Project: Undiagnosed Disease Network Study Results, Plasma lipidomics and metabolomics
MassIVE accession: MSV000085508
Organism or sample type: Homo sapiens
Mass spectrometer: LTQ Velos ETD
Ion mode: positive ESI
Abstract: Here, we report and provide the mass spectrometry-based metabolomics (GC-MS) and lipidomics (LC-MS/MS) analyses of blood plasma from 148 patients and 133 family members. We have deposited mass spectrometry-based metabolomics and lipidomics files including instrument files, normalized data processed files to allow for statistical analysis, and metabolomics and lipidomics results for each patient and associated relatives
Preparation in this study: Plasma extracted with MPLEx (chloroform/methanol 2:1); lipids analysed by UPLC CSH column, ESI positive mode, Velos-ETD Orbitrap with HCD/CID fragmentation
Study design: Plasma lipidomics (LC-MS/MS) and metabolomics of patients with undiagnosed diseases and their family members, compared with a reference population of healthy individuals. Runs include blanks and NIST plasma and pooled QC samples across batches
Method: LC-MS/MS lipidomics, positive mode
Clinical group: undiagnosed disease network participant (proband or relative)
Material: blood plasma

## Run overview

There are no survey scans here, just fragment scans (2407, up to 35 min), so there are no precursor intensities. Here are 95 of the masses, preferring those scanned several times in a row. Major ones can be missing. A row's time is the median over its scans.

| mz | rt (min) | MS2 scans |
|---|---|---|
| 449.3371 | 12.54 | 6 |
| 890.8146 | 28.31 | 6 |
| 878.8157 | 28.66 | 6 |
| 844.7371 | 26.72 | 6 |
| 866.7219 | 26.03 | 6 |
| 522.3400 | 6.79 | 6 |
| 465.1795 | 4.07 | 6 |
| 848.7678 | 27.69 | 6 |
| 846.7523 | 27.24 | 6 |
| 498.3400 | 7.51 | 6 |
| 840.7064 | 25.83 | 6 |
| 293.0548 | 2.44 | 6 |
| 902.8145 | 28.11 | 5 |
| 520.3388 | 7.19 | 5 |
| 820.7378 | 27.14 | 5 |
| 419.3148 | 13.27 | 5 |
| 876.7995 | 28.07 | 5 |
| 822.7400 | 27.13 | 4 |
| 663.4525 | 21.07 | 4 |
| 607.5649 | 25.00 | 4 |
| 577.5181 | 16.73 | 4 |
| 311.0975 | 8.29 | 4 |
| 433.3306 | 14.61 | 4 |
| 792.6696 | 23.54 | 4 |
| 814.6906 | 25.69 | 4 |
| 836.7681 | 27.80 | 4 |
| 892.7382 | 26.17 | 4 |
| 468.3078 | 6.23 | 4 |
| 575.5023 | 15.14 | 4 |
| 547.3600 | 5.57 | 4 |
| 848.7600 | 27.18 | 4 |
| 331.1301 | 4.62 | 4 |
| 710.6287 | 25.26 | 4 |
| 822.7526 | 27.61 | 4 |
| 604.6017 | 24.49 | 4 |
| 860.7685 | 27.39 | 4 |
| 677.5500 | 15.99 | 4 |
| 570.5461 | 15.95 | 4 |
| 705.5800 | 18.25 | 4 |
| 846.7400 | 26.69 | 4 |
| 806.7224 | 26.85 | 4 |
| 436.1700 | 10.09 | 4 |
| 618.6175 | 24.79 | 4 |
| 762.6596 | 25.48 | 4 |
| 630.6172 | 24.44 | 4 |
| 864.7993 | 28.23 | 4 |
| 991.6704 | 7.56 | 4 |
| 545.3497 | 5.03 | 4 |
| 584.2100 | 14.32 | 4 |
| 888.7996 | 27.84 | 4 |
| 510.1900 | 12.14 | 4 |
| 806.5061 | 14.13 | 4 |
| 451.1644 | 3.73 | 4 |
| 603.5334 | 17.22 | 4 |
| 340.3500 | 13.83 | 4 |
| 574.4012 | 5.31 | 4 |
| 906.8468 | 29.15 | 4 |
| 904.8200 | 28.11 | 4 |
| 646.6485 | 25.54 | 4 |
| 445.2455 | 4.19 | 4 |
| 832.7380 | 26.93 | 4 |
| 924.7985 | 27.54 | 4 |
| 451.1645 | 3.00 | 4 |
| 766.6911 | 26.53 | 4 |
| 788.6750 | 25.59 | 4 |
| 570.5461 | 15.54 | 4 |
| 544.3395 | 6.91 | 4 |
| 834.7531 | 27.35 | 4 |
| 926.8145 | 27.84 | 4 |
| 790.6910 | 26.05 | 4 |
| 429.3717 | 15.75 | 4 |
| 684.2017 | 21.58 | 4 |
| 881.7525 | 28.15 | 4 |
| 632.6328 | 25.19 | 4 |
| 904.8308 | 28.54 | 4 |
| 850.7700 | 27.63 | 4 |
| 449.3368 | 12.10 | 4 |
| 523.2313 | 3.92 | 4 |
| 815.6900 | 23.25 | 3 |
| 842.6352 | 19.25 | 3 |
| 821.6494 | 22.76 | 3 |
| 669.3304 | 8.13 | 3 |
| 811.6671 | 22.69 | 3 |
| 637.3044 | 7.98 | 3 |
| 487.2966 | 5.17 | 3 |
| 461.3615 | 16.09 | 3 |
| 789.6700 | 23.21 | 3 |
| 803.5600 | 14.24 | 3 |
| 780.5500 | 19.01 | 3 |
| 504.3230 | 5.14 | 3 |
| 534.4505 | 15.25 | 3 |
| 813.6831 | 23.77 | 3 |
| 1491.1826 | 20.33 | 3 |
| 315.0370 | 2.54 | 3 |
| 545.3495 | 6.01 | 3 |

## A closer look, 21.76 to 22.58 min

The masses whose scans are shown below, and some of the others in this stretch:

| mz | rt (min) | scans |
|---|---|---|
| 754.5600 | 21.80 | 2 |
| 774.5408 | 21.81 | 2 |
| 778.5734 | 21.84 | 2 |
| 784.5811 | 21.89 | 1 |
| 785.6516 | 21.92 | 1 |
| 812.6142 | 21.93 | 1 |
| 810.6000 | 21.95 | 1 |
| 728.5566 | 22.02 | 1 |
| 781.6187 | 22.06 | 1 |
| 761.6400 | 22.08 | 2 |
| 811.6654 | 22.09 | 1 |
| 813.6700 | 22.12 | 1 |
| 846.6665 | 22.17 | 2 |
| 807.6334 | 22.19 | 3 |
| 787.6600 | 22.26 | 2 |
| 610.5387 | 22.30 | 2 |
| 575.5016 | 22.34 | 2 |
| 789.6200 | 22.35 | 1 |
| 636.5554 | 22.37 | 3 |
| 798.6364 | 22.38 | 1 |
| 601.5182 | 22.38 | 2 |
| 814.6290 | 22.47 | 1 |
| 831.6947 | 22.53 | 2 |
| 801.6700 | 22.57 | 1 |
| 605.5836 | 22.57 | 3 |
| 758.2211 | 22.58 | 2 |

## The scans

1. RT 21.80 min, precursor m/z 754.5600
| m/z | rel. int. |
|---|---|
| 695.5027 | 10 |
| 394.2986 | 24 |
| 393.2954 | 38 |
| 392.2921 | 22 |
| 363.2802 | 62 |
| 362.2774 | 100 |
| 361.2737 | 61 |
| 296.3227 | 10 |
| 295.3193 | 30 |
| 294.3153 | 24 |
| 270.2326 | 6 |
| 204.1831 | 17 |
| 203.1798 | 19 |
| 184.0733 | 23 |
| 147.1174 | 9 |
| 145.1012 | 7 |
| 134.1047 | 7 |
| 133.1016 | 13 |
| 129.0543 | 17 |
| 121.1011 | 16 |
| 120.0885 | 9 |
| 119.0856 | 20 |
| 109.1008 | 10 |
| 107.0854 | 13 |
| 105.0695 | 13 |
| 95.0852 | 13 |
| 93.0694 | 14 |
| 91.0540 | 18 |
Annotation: Small ions: 147.1174 C11H15+, 145.1012 C11H13+, 133.1016 C10H13+, 129.0543 C6H9O3+, 121.1011 C9H13+, 119.0856 C9H11+, 109.1008 C8H13+, 107.0854 C8H11+, 105.0695 C8H9+, 95.0852 C7H11+, 93.0694 C7H9+, 91.0540 C7H7+.

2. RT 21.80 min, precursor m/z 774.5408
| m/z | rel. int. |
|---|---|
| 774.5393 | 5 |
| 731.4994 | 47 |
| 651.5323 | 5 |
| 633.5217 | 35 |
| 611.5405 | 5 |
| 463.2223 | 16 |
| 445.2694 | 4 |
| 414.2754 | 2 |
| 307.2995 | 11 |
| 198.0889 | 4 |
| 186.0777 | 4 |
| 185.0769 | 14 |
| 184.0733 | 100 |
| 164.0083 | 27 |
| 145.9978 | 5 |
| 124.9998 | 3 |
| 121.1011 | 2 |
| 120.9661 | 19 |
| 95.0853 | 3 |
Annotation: Ion formula probably C43H78NNaO7P+. Estimated probability 0.73. Likely class: Glycerophospholipids. A better scan would help confirm this.
Annotated peaks: 774.5393 C43H78NNaO7P+ precursor | 731.4994 C41H73NaO7P+ (loss of C2H5N) | 611.5405 C41H71O3+ (loss of C2H7NNaO4P) | 463.2223 C23H37NaO6P+ | 307.2995 C21H39O+ | 164.0083 C2H8NNaO4P+ | 145.9978 C2H6NNaO3P+

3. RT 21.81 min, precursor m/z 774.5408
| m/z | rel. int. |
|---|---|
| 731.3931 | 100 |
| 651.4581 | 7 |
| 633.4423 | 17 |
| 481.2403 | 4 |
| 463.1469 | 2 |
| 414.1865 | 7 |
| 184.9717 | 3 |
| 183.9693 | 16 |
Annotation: Ion formula probably C43H78NNaO7P+. A better scan would help confirm this. Much of the strong signal is not assigned to this ion.

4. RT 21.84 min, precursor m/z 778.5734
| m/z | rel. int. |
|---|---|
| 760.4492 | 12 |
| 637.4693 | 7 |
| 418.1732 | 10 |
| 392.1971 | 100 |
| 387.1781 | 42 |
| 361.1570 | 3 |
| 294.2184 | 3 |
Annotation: The ion is C45H81NO7P+. Estimated probability 0.98. Likely class: Glycerophospholipids. A better scan would help confirm this.
Annotated peaks: 392.1971 C21H31NO4P+

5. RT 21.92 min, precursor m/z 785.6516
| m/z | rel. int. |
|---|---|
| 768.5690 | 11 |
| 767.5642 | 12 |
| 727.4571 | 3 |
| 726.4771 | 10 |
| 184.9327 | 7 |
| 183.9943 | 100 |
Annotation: The ion is C45H90N2O6P+. A better scan would help confirm this.

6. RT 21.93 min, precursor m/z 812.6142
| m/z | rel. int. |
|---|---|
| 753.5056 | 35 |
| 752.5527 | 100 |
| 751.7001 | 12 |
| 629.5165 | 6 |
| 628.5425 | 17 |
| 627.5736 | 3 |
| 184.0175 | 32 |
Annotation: Ion formula probably C46H87NO8P+. A better scan would help confirm this.

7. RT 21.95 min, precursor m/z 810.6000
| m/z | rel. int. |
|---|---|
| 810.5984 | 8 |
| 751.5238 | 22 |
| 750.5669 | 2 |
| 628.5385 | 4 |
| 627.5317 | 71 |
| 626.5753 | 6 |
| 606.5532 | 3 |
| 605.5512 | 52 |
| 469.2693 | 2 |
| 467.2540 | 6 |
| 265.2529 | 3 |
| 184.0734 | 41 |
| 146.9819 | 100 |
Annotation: Ion formula probably C44H86NNaO8P+. A better scan would help confirm this. Estimated probability 0.89.
Annotated peaks: 810.5984 C44H86NNaO8P+ precursor | 751.5238 C41H77NaO8P+ (loss of C3H9N) | 627.5317 C39H72NaO4+ (loss of C5H14NO4P) | 605.5512 C39H73O4+ | 467.2540 C23H41NaO6P+ | 146.9819 C2H5NaO4P+

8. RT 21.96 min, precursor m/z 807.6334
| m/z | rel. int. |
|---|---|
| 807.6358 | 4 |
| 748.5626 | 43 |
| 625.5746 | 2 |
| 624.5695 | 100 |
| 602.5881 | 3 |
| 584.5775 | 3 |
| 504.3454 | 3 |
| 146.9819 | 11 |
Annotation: A weak lead: SM 40:2;O2, C45H89N2O6P, [M+Na]+. Estimated probability 0.51.
Annotated peaks: 807.6358 C45H89N2NaO6P+ precursor | 748.5626 C42H80NNaO6P+ (loss of C3H9N) | 146.9819 C2H5NaO4P+

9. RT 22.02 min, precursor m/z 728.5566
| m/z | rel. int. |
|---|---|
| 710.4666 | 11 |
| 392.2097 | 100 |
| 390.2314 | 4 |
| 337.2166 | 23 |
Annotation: Ion formula probably C41H79NO7P+. A better scan would help confirm this. Estimated probability 0.79.
Annotated peaks: 392.2097 C22H33O4P+• | 337.2166 C23H29O2+

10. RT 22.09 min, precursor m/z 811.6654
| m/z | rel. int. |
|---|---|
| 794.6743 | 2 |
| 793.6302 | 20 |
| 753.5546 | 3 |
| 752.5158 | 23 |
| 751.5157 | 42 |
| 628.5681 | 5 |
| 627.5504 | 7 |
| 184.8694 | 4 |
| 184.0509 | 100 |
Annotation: Ion formula probably C47H92N2O6P+. A better scan would help confirm this. Estimated probability 0.69.
Annotated peaks: 628.5681 C41H74NO3+ | 184.0509 C12H8O2+•

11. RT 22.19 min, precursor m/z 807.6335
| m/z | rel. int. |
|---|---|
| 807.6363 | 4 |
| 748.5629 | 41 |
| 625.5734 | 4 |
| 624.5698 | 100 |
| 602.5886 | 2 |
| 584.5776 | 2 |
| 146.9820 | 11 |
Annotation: A weak lead: SM 40:2;O2, C45H89N2O6P, [M+Na]+. Estimated probability 0.51.
Annotated peaks: 807.6363 C45H89N2NaO6P+ precursor | 748.5629 C42H80NNaO6P+ (loss of C3H9N) | 146.9820 C2H5NaO4P+

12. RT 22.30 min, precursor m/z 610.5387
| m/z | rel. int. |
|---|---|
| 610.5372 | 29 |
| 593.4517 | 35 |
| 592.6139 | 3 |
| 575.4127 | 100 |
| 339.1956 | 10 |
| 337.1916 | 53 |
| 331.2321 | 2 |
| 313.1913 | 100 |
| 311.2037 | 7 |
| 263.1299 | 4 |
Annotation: The ion is C37H72NO5+. A better scan would help confirm this. Much of the strong signal is not assigned to this ion.

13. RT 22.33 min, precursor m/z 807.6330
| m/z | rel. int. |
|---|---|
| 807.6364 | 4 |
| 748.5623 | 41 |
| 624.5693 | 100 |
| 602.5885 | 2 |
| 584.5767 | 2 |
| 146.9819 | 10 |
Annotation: A weak lead: SM 40:2;O2, C45H89N2O6P, [M+Na]+. Estimated probability 0.51.
Annotated peaks: 807.6364 C45H89N2NaO6P+ precursor | 748.5623 C42H80NNaO6P+ (loss of C3H9N) | 146.9819 C2H5NaO4P+

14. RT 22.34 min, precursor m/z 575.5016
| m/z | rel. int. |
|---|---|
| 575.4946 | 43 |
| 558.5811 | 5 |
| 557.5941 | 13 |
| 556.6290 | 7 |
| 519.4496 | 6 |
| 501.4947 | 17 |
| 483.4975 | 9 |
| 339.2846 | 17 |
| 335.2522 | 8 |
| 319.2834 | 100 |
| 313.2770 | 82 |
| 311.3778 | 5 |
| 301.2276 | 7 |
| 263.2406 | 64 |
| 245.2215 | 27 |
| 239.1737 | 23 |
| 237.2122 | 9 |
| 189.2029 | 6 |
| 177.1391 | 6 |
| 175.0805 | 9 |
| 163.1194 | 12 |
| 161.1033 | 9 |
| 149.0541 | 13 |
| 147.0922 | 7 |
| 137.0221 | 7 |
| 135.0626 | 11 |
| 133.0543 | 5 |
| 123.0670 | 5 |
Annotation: Ion formula probably C37H67O4+. Much of the strong signal is not assigned to this ion.

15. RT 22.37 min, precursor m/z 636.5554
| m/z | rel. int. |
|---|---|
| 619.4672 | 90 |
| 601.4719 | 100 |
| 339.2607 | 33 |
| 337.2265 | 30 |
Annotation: Ion formula probably C39H74NO5+. A better scan would help confirm this. Much of the strong signal is not assigned to this ion.

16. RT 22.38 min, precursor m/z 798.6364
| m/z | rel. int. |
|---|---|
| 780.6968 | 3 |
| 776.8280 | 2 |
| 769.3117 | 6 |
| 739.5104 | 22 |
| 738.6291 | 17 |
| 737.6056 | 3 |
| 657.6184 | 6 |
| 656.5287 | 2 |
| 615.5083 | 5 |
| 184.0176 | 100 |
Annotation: Ion formula probably C46H89NO7P+. A better scan would help confirm this.

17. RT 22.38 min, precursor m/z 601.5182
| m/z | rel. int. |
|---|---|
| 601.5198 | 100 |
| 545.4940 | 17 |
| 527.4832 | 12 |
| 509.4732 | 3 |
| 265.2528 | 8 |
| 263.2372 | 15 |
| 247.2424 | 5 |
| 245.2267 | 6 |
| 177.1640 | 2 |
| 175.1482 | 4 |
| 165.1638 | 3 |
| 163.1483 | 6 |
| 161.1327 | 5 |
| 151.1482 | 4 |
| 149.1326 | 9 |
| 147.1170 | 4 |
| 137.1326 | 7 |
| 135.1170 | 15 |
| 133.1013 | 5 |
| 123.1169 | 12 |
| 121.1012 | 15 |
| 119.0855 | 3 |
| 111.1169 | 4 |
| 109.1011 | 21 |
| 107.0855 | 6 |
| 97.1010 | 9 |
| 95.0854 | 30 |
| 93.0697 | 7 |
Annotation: Ion formula probably C39H69O4+. Estimated probability 0.85.
Annotated peaks: 601.5198 C39H69O4+ precursor | 545.4940 C36H65O3+ (loss of C3H4O) | 527.4832 C36H63O2+ (loss of C3H6O2) | 509.4732 C36H61O+ (loss of C3H8O3) | 265.2528 C18H33O+ | 263.2372 C18H31O+ | 247.2424 C18H31+ | 245.2267 C18H29+ | 177.1640 C13H21+ | 175.1482 C13H19+ | 165.1638 C12H21+ | 163.1483 C12H19+ | 161.1327 C12H17+ | 151.1482 C11H19+ | 149.1326 C11H17+ | 147.1170 C11H15+ | 137.1326 C10H17+ | 135.1170 C10H15+ | 133.1013 C10H13+ | 123.1169 C9H15+ | 121.1012 C9H13+ | 119.0855 C9H11+ | 111.1169 C8H15+ | 109.1011 C8H13+ | 107.0855 C8H11+ | 97.1010 C7H13+ | 95.0854 C7H11+ | 93.0697 C7H9+

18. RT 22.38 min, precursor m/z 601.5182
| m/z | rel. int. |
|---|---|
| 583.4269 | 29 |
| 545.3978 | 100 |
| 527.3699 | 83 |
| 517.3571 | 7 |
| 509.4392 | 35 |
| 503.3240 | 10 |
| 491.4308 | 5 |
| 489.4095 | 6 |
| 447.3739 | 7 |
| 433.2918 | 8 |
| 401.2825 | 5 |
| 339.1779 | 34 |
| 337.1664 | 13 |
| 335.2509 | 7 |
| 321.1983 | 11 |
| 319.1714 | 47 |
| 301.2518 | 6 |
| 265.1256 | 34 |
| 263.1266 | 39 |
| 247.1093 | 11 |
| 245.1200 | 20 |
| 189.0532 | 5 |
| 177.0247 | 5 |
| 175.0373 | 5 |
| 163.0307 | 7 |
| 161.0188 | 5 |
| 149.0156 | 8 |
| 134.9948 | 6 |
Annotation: Ion formula probably C39H69O4+. A better scan would help confirm this. Much of the strong signal is not assigned to this ion.

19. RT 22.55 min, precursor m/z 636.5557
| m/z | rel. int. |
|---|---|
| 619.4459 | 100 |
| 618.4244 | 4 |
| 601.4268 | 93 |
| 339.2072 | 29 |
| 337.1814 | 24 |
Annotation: Ion formula probably C39H74NO5+. A better scan would help confirm this. Much of the strong signal is not assigned to this ion.

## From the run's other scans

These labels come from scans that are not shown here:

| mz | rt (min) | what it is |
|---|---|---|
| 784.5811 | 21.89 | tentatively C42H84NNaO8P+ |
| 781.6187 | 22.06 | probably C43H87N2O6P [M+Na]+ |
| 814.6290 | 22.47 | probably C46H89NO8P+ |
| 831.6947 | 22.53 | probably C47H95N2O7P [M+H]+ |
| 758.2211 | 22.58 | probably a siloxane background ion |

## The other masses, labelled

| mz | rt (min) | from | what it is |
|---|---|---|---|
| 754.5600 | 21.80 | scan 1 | not assigned |
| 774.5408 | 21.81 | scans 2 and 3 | tentatively C43H78NNaO7P+ |
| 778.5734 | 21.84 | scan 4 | probably C45H81NO7P+ |
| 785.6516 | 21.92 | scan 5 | probably C45H90N2O6P+ |
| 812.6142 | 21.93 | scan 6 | tentatively C46H87NO8P+ |
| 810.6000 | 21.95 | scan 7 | tentatively C44H86NNaO8P+ |
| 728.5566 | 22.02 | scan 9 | tentatively C41H79NO7P+ |
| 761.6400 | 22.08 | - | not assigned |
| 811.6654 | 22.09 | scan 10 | tentatively C47H92N2O6P+ |
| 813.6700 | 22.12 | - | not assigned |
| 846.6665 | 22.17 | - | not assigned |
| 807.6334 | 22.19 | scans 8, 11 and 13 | tentatively SM 40:2;O2, C45H89N2O6P [M+Na]+ |
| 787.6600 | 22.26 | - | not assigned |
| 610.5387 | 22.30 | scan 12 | probably C37H72NO5+ (the spectrum may be mixed) |
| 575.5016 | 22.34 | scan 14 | tentatively C37H67O4+ (the spectrum may be mixed) |
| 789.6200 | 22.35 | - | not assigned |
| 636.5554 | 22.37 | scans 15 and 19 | tentatively C39H74NO5+ (the spectrum may be mixed) |
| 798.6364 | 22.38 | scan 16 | tentatively C46H89NO7P+ |
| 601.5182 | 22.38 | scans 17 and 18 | tentatively C39H69O4+ |
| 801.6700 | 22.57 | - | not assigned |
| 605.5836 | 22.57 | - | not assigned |